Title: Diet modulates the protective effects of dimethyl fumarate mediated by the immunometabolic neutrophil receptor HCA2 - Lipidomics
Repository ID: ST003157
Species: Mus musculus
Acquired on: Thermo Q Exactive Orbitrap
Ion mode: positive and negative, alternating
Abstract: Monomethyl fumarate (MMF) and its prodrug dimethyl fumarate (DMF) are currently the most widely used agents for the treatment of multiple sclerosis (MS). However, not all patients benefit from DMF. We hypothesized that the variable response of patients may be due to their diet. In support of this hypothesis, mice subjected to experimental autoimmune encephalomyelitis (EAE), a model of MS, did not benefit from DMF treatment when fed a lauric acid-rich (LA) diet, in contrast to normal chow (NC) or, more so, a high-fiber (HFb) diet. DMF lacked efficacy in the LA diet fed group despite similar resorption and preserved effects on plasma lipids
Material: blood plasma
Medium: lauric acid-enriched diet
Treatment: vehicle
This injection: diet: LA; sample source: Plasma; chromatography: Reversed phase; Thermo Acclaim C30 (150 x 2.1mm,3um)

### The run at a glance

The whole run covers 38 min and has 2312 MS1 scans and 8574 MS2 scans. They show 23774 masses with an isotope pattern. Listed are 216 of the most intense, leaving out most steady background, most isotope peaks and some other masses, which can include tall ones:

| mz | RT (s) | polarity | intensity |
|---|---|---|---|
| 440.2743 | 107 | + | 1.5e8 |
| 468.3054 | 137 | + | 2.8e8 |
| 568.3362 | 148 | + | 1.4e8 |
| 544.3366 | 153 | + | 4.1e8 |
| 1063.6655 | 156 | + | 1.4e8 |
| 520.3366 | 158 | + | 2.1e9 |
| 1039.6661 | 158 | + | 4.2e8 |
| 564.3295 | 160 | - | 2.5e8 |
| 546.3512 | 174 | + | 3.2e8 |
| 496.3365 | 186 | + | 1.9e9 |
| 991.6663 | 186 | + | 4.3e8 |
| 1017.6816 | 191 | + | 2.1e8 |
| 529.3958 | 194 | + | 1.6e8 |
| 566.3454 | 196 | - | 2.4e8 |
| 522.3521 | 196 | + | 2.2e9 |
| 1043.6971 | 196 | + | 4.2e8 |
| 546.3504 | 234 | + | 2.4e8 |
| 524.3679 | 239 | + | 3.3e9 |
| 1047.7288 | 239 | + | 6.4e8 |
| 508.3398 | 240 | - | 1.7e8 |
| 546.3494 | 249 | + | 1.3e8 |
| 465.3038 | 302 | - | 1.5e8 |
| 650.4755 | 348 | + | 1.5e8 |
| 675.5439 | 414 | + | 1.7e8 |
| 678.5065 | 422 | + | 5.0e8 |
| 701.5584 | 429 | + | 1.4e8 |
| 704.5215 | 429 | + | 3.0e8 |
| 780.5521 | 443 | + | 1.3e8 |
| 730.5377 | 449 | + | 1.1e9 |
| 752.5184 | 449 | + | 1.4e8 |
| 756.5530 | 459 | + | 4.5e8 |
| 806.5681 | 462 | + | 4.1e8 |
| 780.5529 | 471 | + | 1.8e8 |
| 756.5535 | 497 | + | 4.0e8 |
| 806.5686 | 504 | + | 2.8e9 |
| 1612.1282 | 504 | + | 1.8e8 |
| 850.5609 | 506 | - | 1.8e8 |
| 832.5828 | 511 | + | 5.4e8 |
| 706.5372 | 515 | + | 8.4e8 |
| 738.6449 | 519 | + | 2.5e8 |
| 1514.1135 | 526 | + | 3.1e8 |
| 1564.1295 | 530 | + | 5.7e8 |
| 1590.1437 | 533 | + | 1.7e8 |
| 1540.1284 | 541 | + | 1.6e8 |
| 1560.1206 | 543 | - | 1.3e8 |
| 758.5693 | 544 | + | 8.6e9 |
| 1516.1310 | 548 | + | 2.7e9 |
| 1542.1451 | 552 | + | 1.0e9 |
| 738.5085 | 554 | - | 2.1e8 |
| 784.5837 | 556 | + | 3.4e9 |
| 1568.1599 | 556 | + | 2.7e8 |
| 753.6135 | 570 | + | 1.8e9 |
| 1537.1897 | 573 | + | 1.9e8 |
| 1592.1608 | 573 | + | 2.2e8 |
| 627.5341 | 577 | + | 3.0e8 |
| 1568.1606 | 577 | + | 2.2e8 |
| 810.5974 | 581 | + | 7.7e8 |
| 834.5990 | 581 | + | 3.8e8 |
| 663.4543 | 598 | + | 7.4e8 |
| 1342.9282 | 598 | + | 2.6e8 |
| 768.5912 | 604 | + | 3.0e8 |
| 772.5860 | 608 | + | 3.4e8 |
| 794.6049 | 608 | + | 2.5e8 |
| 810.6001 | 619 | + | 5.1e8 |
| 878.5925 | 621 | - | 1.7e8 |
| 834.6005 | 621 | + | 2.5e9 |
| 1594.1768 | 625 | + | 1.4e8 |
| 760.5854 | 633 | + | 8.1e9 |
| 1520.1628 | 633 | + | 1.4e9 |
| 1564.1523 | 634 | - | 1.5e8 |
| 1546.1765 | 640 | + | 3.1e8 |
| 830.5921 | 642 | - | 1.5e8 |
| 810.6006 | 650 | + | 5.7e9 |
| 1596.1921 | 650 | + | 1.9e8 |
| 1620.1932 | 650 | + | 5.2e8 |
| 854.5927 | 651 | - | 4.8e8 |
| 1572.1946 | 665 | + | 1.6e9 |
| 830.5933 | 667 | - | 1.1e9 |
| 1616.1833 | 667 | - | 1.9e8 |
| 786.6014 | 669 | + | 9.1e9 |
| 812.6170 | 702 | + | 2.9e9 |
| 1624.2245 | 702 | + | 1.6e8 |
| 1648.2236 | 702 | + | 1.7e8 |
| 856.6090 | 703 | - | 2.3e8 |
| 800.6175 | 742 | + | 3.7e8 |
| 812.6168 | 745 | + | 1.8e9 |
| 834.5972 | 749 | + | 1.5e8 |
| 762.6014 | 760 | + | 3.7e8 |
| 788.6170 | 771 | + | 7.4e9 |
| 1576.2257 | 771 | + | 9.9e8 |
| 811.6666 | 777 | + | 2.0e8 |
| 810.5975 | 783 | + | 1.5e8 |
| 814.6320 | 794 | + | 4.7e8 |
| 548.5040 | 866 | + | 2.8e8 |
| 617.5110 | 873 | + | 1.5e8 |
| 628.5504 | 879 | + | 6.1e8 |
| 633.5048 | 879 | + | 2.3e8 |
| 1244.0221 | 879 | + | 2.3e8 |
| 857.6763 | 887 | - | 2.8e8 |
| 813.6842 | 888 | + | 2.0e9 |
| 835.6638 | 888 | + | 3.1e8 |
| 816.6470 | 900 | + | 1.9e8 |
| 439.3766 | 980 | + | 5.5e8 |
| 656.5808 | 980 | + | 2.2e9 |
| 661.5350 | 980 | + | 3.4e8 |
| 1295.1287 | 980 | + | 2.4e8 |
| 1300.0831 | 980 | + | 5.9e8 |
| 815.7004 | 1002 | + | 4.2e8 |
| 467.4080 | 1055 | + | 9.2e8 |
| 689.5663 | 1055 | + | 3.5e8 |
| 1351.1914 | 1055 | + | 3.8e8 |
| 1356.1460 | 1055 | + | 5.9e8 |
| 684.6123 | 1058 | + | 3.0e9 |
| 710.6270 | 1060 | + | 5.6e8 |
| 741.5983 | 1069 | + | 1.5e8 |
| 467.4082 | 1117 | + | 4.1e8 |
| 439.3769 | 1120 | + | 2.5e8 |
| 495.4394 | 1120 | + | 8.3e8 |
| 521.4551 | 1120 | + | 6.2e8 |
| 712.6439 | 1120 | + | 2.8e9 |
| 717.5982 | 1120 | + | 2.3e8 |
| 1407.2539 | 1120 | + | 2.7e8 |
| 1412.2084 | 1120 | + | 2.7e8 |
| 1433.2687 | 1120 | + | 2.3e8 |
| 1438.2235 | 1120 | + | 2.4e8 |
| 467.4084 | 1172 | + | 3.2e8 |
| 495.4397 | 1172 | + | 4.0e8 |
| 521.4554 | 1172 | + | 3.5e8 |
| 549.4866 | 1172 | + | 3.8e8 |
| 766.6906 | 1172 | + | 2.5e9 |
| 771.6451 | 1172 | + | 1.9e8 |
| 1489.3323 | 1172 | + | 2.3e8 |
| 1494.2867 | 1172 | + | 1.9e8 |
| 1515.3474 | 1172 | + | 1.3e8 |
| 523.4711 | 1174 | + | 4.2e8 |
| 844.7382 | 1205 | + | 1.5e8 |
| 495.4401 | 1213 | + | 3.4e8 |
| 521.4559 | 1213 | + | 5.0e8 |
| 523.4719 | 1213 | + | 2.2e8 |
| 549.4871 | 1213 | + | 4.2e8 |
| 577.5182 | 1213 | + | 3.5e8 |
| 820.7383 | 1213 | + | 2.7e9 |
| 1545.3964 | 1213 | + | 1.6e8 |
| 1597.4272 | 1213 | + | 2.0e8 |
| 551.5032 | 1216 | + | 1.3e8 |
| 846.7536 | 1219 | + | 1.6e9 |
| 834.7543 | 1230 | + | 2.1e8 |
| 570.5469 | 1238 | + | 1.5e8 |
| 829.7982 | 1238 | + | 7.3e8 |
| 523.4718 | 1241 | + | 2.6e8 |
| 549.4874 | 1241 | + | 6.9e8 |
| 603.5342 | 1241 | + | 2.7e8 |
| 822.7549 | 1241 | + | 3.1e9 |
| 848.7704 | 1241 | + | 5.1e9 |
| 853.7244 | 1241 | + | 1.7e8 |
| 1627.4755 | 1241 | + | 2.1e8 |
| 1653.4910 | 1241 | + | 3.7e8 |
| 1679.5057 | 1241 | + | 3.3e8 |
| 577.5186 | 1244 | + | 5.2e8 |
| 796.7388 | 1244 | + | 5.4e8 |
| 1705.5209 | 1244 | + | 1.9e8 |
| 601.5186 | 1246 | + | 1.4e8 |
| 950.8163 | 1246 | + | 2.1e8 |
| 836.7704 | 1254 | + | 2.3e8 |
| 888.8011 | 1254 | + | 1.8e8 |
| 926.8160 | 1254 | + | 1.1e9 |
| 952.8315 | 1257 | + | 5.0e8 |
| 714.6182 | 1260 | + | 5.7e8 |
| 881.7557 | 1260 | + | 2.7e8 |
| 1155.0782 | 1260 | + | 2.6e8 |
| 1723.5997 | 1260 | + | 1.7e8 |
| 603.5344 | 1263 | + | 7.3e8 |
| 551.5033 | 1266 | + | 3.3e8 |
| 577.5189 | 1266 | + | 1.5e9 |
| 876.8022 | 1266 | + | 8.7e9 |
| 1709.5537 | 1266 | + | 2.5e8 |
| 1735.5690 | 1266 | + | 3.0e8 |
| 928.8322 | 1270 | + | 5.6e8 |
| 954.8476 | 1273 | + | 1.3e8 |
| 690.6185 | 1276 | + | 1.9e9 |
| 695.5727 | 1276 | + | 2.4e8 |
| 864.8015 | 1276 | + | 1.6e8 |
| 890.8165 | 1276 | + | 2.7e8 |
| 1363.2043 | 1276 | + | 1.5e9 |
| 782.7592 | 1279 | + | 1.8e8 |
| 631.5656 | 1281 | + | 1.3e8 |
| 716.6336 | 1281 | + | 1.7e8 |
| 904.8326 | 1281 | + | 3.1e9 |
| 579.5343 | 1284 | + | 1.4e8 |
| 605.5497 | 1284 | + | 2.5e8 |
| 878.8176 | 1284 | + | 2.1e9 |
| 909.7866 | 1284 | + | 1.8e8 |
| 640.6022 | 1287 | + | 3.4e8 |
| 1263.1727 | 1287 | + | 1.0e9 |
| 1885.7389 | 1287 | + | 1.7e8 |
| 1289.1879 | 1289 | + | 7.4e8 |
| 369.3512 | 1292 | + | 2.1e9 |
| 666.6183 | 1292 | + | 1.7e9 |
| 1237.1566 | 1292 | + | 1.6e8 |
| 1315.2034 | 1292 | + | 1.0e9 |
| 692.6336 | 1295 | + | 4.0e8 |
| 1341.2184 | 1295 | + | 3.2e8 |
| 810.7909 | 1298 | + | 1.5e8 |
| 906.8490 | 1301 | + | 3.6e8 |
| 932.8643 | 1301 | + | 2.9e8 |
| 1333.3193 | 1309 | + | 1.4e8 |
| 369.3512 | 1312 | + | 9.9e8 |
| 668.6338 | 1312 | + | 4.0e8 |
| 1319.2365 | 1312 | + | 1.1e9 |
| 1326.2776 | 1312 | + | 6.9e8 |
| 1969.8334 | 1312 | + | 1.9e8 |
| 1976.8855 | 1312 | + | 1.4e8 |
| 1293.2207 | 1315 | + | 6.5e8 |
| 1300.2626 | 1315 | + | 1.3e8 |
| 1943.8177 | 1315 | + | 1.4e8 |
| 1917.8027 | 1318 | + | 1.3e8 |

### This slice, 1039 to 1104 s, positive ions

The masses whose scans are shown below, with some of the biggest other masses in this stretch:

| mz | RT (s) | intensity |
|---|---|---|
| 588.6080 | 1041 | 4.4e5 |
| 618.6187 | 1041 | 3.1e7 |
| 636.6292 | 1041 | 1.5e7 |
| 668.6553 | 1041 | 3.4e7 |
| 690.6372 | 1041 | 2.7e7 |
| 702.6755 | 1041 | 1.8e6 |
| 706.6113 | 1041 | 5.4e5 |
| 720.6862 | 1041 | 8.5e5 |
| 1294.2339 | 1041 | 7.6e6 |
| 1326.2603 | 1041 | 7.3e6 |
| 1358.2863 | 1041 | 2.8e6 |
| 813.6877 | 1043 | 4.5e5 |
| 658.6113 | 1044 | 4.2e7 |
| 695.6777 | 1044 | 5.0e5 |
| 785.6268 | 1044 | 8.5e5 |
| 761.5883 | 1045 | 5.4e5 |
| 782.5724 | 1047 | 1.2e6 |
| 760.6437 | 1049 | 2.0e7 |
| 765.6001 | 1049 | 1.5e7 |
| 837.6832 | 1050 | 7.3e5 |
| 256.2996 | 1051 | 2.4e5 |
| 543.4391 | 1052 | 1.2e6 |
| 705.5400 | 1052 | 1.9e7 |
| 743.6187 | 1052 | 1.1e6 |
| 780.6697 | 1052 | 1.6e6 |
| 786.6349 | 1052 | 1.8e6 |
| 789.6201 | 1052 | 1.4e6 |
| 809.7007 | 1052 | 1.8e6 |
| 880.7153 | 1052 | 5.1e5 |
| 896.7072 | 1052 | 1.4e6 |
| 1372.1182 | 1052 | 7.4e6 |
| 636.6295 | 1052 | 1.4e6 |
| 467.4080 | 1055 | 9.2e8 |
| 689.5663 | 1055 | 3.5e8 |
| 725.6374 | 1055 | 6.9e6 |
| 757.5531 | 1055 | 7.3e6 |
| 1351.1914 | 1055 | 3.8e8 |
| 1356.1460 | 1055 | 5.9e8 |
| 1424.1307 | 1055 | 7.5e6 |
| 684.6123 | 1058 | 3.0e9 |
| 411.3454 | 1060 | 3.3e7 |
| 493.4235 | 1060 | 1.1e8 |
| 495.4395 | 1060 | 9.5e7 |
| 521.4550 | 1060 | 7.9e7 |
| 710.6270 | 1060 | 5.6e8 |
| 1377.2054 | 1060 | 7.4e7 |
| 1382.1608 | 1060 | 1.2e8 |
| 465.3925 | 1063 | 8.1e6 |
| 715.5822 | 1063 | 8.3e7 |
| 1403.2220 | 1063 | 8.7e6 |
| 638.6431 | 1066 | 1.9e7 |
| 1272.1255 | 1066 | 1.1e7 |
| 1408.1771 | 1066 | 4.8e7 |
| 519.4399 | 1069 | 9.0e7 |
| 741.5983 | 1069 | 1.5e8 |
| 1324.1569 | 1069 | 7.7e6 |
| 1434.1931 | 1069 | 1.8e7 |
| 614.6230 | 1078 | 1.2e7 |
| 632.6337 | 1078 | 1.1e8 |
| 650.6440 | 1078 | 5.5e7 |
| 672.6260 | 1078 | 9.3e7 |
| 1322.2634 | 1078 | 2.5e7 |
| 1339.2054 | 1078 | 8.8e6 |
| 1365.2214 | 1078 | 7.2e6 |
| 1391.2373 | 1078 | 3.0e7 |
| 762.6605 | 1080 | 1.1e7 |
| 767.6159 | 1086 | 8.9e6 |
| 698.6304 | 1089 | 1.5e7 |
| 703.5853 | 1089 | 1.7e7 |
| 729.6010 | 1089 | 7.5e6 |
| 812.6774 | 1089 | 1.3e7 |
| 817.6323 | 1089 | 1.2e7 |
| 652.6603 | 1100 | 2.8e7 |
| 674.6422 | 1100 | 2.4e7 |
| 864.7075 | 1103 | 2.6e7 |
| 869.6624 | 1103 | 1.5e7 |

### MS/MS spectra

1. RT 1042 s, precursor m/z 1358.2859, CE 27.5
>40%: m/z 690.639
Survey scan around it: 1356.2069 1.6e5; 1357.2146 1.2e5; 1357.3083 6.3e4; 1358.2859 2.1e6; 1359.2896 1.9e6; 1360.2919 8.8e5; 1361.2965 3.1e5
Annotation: Ion formula C84H170N2NaO8+; adduct and structure open. Another ion of the same compound would help confirm this. Much of the strong signal is not assigned to this ion.

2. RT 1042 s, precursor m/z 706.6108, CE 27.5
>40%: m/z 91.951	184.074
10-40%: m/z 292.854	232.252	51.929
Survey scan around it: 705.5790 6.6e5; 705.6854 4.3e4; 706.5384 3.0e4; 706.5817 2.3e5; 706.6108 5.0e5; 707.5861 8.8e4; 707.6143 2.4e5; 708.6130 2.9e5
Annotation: Best ion formula, uncertain: C40H85NO6P+.

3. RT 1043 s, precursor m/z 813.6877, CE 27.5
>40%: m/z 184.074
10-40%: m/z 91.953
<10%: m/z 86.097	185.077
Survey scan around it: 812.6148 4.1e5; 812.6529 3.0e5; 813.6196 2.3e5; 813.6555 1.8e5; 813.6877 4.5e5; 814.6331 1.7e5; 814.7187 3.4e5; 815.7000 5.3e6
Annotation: C47H94N2O6P+; most likely C47H93N2O6P as [M+H]+. No structure assigned. Class: Sphingolipids.
Peak formulas, by exact mass:
  m/z 86.097 C5H12N+
  m/z 184.074 C5H15NO4P+

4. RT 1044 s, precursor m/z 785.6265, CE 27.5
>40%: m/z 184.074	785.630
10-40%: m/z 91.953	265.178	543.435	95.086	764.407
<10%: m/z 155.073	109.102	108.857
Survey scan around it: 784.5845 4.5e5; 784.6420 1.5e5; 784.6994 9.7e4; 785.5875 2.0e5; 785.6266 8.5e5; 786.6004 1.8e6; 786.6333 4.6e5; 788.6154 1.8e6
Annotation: Fragments with one fitting formula: 109.102 C8H13+, 95.086 C7H11+. Formula: undetermined. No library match.

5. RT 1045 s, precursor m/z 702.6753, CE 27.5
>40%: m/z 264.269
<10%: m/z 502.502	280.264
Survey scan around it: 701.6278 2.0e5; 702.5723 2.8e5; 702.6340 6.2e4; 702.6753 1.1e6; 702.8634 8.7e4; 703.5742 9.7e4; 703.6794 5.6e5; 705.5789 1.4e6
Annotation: A weak lead: Cer 46:3;O2, C46H87NO3, [M+H]+.
Peak formulas, by exact mass:
  m/z 264.269 C18H34N+
  m/z 280.264 C18H34NO+
  m/z 502.502 C34H64NO+

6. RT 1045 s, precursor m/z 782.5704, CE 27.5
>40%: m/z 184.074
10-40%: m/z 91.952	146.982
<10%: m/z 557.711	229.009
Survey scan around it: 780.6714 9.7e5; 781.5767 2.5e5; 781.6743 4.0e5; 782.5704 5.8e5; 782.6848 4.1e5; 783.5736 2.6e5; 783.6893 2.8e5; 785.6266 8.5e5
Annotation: Best ion formula, uncertain: C42H82NNaO8P+. Another ion of the same compound would help confirm this.
Peak formulas, by exact mass:
  m/z 146.982 C2H5NaO4P+
  m/z 229.009 C3H11NaO8P+

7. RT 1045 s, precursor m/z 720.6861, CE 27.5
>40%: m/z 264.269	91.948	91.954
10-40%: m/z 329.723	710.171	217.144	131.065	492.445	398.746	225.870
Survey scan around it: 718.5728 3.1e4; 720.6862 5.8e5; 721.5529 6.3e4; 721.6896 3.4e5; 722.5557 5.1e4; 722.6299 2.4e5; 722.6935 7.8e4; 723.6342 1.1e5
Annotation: Best ion formula, uncertain: C46H90NO4+. Another ion of the same compound would help confirm this. Much of the strong signal is not assigned to this ion.

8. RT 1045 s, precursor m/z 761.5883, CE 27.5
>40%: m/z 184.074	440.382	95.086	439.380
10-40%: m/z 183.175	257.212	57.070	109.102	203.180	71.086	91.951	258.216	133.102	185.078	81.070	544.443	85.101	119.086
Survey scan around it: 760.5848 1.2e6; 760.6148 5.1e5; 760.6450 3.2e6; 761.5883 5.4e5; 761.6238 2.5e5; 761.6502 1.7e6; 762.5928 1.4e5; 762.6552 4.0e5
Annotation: Probably PC 34:1, C42H82NO8P, as [M+H]+. The selected precursor is its M+1 isotope peak. The spectrum may be mixed.

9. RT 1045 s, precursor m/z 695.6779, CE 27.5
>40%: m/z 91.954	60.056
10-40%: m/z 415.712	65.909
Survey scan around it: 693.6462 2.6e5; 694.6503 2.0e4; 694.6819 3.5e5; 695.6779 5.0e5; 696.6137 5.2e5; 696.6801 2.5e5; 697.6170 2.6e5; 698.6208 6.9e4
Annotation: Reads as inorganic or metal-containing ion.

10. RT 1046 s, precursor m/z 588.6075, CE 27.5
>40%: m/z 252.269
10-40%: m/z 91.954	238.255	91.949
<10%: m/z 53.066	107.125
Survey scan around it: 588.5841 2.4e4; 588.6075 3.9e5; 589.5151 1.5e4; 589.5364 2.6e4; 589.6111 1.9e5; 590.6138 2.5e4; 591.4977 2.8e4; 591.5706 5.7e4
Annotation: Formula candidates: C40H78NO+ 0.62. If C40H78NO+: assigned product ions: 252.269 C17H34N+, 238.255 C16H32N+. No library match.

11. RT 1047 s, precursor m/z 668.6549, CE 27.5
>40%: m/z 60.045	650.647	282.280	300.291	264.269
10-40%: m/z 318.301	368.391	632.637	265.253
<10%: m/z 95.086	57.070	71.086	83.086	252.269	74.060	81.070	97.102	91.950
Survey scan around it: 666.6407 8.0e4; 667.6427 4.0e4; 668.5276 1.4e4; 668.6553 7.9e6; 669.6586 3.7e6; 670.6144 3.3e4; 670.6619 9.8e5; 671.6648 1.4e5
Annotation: A weak lead: Cer 42:0;O3, C42H85NO4, [M+H]+.
Peak formulas, by exact mass:
  m/z 57.070 C4H9+
  m/z 60.045 C2H6NO+
  m/z 71.086 C5H11+
  m/z 74.060 C3H8NO+
  m/z 81.070 C6H9+
  m/z 83.086 C6H11+
  m/z 95.086 C7H11+
  m/z 97.102 C7H13+
  m/z 252.269 C17H34N+
  m/z 264.269 C18H34N+
  m/z 265.253 C18H33O+
  m/z 282.280 C18H36NO+
  m/z 300.291 C18H38NO2+
  m/z 318.301 C18H40NO3+
  m/z 368.391 C24H50NO+
  m/z 632.637 C42H82NO2+ (2 H2O lost)
  m/z 650.647 C42H84NO3+ (H2O lost)

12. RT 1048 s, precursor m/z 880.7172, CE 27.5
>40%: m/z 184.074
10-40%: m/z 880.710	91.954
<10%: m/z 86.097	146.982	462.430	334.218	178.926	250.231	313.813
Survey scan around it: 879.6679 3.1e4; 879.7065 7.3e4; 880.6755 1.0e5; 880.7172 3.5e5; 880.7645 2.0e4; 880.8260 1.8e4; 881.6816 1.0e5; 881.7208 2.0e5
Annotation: Probably PC O-44:4, C52H98NO7P, as [M+H]+.
Peak formulas, by exact mass:
  m/z 86.097 C5H12N+
  m/z 184.074 C5H15NO4P+
  m/z 462.430 C30H56NO2+
  m/z 880.710 C52H99NO7P+ precursor

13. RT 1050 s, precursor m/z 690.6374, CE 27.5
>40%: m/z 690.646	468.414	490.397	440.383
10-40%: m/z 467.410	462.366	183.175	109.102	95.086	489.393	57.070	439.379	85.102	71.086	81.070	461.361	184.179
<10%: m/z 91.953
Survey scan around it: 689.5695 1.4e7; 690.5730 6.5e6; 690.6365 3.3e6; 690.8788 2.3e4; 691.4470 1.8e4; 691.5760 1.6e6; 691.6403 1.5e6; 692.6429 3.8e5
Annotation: Appears at about the same time as scan 11, and the two masses fit one molecule, C42H85NO4, as [M+H]+ there and [M+Na]+ here. So this ion is probably C42H85NNaO4+.
Peak formulas, by exact mass:
  m/z 57.070 C4H9+
  m/z 71.086 C5H11+
  m/z 81.070 C6H9+
  m/z 85.102 C6H13+
  m/z 95.086 C7H11+
  m/z 109.102 C8H13+
  m/z 183.175 C12H23O+
  m/z 690.646 C42H85NNaO4+ precursor

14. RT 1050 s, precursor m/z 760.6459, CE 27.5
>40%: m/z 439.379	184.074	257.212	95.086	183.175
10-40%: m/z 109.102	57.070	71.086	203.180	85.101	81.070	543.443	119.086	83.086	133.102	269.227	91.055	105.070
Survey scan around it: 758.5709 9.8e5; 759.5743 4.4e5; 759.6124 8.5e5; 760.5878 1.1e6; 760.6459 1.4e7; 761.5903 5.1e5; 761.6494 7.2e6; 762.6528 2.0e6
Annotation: [M+NH4]+ of TG 44:4, C47H82O6 (rule-based lipid annotation).
Peak formulas, by exact mass:
  m/z 57.070 C4H9+
  m/z 71.086 C5H11+
  m/z 81.070 C6H9+
  m/z 83.086 C6H11+
  m/z 85.101 C6H13+
  m/z 91.055 C7H7+
  m/z 95.086 C7H11+
  m/z 105.070 C8H9+
  m/z 109.102 C8H13+
  m/z 119.086 C9H11+
  m/z 133.102 C10H13+
  m/z 183.175 C12H23O+
  m/z 203.180 C15H23+
  m/z 257.212 C15H29O3+
  m/z 269.227 C20H29+
  m/z 439.379 C27H51O4+
  m/z 543.443 C35H59O4+

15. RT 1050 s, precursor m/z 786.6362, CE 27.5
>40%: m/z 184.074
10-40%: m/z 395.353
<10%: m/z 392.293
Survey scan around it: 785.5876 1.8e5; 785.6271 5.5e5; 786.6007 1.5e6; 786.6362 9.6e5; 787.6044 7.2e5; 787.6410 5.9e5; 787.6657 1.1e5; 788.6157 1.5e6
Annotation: C45H89NO7P+; most likely C45H88NO7P as [M+H]+. No structure assigned. Class: Glycerophospholipids.
Peak formulas, by exact mass:
  m/z 184.074 C5H15NO4P+
  m/z 395.353 C25H47O3+

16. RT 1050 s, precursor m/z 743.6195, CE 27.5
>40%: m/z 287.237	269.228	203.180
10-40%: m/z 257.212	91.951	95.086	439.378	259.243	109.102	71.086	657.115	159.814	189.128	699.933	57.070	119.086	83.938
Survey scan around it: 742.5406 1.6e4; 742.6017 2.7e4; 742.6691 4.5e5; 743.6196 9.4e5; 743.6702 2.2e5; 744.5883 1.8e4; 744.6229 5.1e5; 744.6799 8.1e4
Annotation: Elutes with scan 14, and together they fit one molecule, C47H82O6, as [M+NH4]+ there and [M+H]+ here. That would make the ion C47H83O6+.
Peak formulas, by exact mass:
  m/z 57.070 C4H9+
  m/z 71.086 C5H11+
  m/z 95.086 C7H11+
  m/z 109.102 C8H13+
  m/z 119.086 C9H11+
  m/z 189.128 C13H17O+
  m/z 203.180 C15H23+
  m/z 257.212 C15H29O3+
  m/z 259.243 C19H31+
  m/z 269.228 C20H29+
  m/z 287.237 C20H31O+
  m/z 439.378 C27H51O4+

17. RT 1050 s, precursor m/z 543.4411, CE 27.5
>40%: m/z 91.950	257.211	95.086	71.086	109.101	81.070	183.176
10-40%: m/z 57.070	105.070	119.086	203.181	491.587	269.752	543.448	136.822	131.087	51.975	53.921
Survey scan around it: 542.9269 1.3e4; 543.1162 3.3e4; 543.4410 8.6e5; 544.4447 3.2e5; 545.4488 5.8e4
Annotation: Best ion formula, uncertain: C33H60NaO4+. Another ion of the same compound would help confirm this.
Peak formulas, by exact mass:
  m/z 57.070 C4H9+
  m/z 71.086 C5H11+
  m/z 81.070 C6H9+
  m/z 95.086 C7H11+
  m/z 105.070 C8H9+
  m/z 109.101 C8H13+
  m/z 119.086 C9H11+
  m/z 131.087 C10H11+
  m/z 183.176 C12H23O+
  m/z 203.181 C15H23+
  m/z 257.211 C15H29O3+

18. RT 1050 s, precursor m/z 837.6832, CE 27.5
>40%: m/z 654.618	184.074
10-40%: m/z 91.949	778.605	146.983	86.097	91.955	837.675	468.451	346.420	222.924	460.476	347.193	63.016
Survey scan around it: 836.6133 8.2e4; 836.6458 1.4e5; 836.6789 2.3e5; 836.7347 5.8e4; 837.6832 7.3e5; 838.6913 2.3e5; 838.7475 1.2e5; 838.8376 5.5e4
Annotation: Probably SM 42:1;O2, C47H95N2O6P, as [M+Na]+.
Peak formulas, by exact mass:
  m/z 86.097 C5H12N+
  m/z 146.983 C2H5NaO4P+
  m/z 778.605 C44H86NNaO6P+ (C3H9N lost)
  m/z 837.675 C47H95N2NaO6P+ precursor

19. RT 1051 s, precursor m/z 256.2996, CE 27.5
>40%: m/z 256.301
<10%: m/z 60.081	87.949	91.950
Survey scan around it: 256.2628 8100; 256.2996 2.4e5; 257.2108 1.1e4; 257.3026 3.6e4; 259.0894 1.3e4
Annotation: Ion formula C17H38N+; adduct and structure open.
Peak formulas, by exact mass:
  m/z 60.081 C3H10N+ (C14H28 lost)
  m/z 256.301 C17H38N+ precursor

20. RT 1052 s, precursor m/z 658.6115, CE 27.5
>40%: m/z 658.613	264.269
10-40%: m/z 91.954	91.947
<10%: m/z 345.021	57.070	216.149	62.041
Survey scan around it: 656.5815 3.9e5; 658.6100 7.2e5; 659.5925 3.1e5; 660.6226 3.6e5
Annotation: A weak lead: Cer 41:1;O2, C41H81NO3, [M+Na]+. Another ion of the same compound would help confirm this.
Peak formulas, by exact mass:
  m/z 57.070 C4H9+
  m/z 658.613 C41H81NNaO3+ precursor

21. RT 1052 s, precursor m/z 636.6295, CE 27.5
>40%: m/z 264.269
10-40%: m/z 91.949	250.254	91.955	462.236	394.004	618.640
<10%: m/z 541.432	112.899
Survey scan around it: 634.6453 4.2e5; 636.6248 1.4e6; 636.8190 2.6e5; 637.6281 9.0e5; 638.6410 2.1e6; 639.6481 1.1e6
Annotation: C41H82NO3+; most likely C41H81NO3 as [M+H]+. No structure assigned. Class: Sphingolipids.
Peak formulas, by exact mass:
  m/z 250.254 C17H32N+
  m/z 264.269 C18H34N+

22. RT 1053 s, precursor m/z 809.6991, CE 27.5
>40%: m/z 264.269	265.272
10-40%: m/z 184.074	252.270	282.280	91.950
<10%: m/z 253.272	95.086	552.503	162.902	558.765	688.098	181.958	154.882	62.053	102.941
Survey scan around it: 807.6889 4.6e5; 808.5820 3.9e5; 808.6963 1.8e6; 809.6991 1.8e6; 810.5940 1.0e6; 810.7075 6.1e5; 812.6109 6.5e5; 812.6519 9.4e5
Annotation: A weak lead: HexCer 43:1;O2, C49H95NO8, [M+H-H2O]+. The selected precursor is its M+1 isotope peak.

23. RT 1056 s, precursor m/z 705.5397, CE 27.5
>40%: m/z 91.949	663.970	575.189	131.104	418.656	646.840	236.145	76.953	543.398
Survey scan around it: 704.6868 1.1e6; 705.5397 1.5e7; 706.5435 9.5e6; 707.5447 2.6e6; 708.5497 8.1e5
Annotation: Ion formula C41H78KO6+; adduct and structure open. Another ion of the same compound would help confirm this. Much of the strong signal is not assigned to this ion.

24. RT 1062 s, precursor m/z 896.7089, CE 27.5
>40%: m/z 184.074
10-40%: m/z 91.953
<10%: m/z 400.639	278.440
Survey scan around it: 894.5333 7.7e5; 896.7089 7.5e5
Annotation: Probably PC 44:3, C52H98NO8P, as [M+H]+.
Peak formulas, by exact mass:
  m/z 184.074 C5H15NO4P+

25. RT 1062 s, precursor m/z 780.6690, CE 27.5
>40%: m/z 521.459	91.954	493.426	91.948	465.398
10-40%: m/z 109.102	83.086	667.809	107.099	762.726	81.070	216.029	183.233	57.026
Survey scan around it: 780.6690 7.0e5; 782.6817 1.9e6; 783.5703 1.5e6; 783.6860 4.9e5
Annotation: Fragments with one fitting formula: 109.102 C8H13+, 83.086 C6H11+, 81.070 C6H9+. Formula: undetermined. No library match.

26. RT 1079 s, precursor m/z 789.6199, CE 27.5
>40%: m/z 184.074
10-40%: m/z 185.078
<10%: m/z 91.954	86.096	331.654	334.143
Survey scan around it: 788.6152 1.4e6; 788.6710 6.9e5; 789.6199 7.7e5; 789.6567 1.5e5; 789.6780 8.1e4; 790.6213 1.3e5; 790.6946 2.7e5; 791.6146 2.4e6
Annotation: Lipid PC 36:1 (C44H86NO8P, [M+H]+); chains and positions are not fixed. The selected precursor is its M+1 isotope peak.

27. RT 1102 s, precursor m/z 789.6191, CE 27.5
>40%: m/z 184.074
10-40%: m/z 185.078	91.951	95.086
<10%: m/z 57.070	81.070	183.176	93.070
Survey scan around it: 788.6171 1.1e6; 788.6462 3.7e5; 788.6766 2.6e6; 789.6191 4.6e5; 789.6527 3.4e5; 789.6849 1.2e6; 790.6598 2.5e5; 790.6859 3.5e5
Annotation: Probably PC 36:1, C44H86NO8P, as [M+H]+. The selected precursor is its M+1 isotope peak. The spectrum may be mixed.

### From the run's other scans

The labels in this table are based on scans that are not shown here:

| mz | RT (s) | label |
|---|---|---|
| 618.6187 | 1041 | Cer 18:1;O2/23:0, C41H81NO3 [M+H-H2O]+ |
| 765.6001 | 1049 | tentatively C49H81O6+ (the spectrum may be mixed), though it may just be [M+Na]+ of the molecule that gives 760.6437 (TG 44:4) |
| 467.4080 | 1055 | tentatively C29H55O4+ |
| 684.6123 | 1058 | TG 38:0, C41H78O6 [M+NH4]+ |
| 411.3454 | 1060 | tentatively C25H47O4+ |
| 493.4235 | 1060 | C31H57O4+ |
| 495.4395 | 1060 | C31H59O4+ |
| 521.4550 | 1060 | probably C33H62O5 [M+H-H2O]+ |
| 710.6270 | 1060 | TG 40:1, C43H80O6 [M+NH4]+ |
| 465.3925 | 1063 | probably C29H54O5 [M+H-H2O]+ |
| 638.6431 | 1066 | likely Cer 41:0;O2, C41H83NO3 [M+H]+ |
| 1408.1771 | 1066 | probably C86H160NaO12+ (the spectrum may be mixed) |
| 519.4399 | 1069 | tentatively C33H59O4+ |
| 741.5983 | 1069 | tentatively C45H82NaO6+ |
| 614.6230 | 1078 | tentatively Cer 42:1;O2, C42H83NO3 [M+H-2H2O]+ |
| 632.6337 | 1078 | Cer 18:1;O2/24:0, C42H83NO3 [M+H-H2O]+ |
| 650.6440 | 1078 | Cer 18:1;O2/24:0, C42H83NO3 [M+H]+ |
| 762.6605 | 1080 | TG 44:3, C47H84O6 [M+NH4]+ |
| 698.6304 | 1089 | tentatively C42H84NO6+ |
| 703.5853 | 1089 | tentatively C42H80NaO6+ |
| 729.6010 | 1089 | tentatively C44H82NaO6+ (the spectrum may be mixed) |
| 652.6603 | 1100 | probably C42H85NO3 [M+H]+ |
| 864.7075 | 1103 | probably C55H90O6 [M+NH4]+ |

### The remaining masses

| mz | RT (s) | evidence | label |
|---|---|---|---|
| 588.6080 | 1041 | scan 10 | no label |
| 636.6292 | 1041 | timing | probably [M+H]+ of the molecule that gives 658.6113 (tentatively Cer 41:1;O2) |
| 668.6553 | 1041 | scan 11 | tentatively Cer 42:0;O3, C42H85NO4 [M+H]+ |
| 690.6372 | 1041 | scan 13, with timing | probably [M+Na]+ of the molecule that gives 668.6553 (tentatively Cer 42:0;O3) |
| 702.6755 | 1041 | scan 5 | tentatively Cer 46:3;O2, C46H87NO3 [M+H]+ |
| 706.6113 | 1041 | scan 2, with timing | tentatively C40H85NO6P+, though it may just be [M+K]+ of the molecule that gives 668.6553 (tentatively Cer 42:0;O3) |
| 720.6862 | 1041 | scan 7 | tentatively C46H90NO4+ (the spectrum may be mixed) |
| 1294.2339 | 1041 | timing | probably [2M+Na]+ of the molecule that gives 618.6187 (Cer 18:1;O2/23:0) |
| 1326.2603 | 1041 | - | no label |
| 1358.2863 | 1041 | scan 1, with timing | probably [2M+Na]+ of the molecule that gives 668.6553 (tentatively Cer 42:0;O3) |
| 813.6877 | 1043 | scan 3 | probably C47H93N2O6P [M+H]+ |
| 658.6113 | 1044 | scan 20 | tentatively Cer 41:1;O2, C41H81NO3 [M+Na]+ |
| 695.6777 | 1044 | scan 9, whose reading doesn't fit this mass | no label |
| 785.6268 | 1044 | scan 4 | no label |
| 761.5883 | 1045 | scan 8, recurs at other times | perhaps an isotope peak of C42H83NO8P+ (perhaps background, or a peak's tail) |
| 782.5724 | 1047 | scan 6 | tentatively C42H82NNaO8P+ |
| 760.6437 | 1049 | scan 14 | TG 44:4, C47H82O6 [M+NH4]+ |
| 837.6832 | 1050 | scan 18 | likely SM 42:1;O2, C47H95N2O6P [M+Na]+ |
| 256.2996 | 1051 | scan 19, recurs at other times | C17H38N+ (perhaps background, or a peak's tail) |
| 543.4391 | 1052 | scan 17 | tentatively C33H60NaO4+ |
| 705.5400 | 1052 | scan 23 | probably C41H78KO6+ (the spectrum may be mixed), which with 1372.1182 fits [M+K]+ of C41H78O6 |
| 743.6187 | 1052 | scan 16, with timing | probably [M+H]+ of the molecule that gives 760.6437 (TG 44:4) |
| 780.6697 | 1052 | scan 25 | no label |
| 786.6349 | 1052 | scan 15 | probably C45H88NO7P [M+H]+ |
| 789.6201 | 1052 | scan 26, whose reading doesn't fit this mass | no label |
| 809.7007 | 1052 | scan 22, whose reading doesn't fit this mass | no label |
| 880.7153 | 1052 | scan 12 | likely PC O-44:4, C52H98NO7P [M+H]+ |
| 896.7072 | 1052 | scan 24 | likely PC 44:3, C52H98NO8P [M+H]+ |
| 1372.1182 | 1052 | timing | probably [2M+K]+ of the molecule that gives 705.5400 (C41H78O6) |
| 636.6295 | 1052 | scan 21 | probably C41H81NO3 [M+H]+ |
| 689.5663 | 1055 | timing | probably [M+Na]+ of the molecule that gives 684.6123 (TG 38:0) |
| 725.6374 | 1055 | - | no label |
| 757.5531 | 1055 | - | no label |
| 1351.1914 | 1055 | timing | probably [2M+NH4]+ of the molecule that gives 684.6123 (TG 38:0) |
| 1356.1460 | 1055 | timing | probably [2M+Na]+ of the molecule that gives 684.6123 (TG 38:0) |
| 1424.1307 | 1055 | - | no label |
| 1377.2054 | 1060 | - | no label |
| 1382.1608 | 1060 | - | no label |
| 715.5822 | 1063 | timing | probably [M+Na]+ of the molecule that gives 710.6270 (TG 40:1) |
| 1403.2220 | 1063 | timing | probably [2M+NH4]+ of the molecule that gives 710.6270 (TG 40:1) |
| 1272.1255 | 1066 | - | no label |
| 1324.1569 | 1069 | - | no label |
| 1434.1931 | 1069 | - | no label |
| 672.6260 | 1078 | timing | probably [M+Na]+ of the molecule that gives 650.6440 (Cer 18:1;O2/24:0) |
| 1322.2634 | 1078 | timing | probably [2M+Na]+ of the molecule that gives 650.6440 (Cer 18:1;O2/24:0) |
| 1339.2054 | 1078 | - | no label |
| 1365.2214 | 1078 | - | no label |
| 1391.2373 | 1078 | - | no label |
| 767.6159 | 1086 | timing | probably [M+Na]+ of the molecule that gives 762.6605 (TG 44:3) |
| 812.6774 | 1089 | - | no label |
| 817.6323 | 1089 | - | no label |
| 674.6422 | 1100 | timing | probably [M+Na]+ of the molecule that gives 652.6603 (C42H85NO3) |
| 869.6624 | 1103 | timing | probably [M+Na]+ of the molecule that gives 864.7075 (C55H90O6) |

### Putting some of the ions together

- At 1041 s, 2 masses probably come from one molecule, Cer 18:1;O2/23:0 (C41H81NO3): 618.6187 [M+H-H2O]+ and 1294.2339 [2M+Na]+.
- At 1041 s, 3 masses probably come from one molecule, tentatively Cer 42:0;O3 (C42H85NO4): 668.6553 [M+H]+, 690.6372 [M+Na]+ and 1358.2863 [2M+Na]+.
- At 1044 s, 2 masses probably come from one molecule, tentatively Cer 41:1;O2 (C41H81NO3): 658.6113 [M+Na]+ and 636.6292 [M+H]+.
- At 1049 s, 2 masses probably come from one molecule, TG 44:4 (C47H82O6): 760.6437 [M+NH4]+ and 743.6187 [M+H]+.
- At 1052 s, 2 masses probably come from one molecule, C41H78O6: 705.5400 [M+K]+ and 1372.1182 [2M+K]+.
- At 1058 s, 4 masses probably come from one molecule, TG 38:0 (C41H78O6): 684.6123 [M+NH4]+, 689.5663 [M+Na]+, 1356.1460 [2M+Na]+ and 1351.1914 [2M+NH4]+.
- At 1060 s, 3 masses probably come from one molecule, TG 40:1 (C43H80O6): 710.6270 [M+NH4]+, 715.5822 [M+Na]+ and 1403.2220 [2M+NH4]+.
- At 1078 s, 3 masses probably come from one molecule, Cer 18:1;O2/24:0 (C42H83NO3): 650.6440 [M+H]+, 672.6260 [M+Na]+ and 1322.2634 [2M+Na]+.
- At 1080 s, 2 masses probably come from one molecule, TG 44:3 (C47H84O6): 762.6605 [M+NH4]+ and 767.6159 [M+Na]+.
- At 1100 s, 2 masses probably come from one molecule, C42H85NO3: 652.6603 [M+H]+ and 674.6422 [M+Na]+.
- At 1103 s, 2 masses probably come from one molecule, C55H90O6: 864.7075 [M+NH4]+ and 869.6624 [M+Na]+.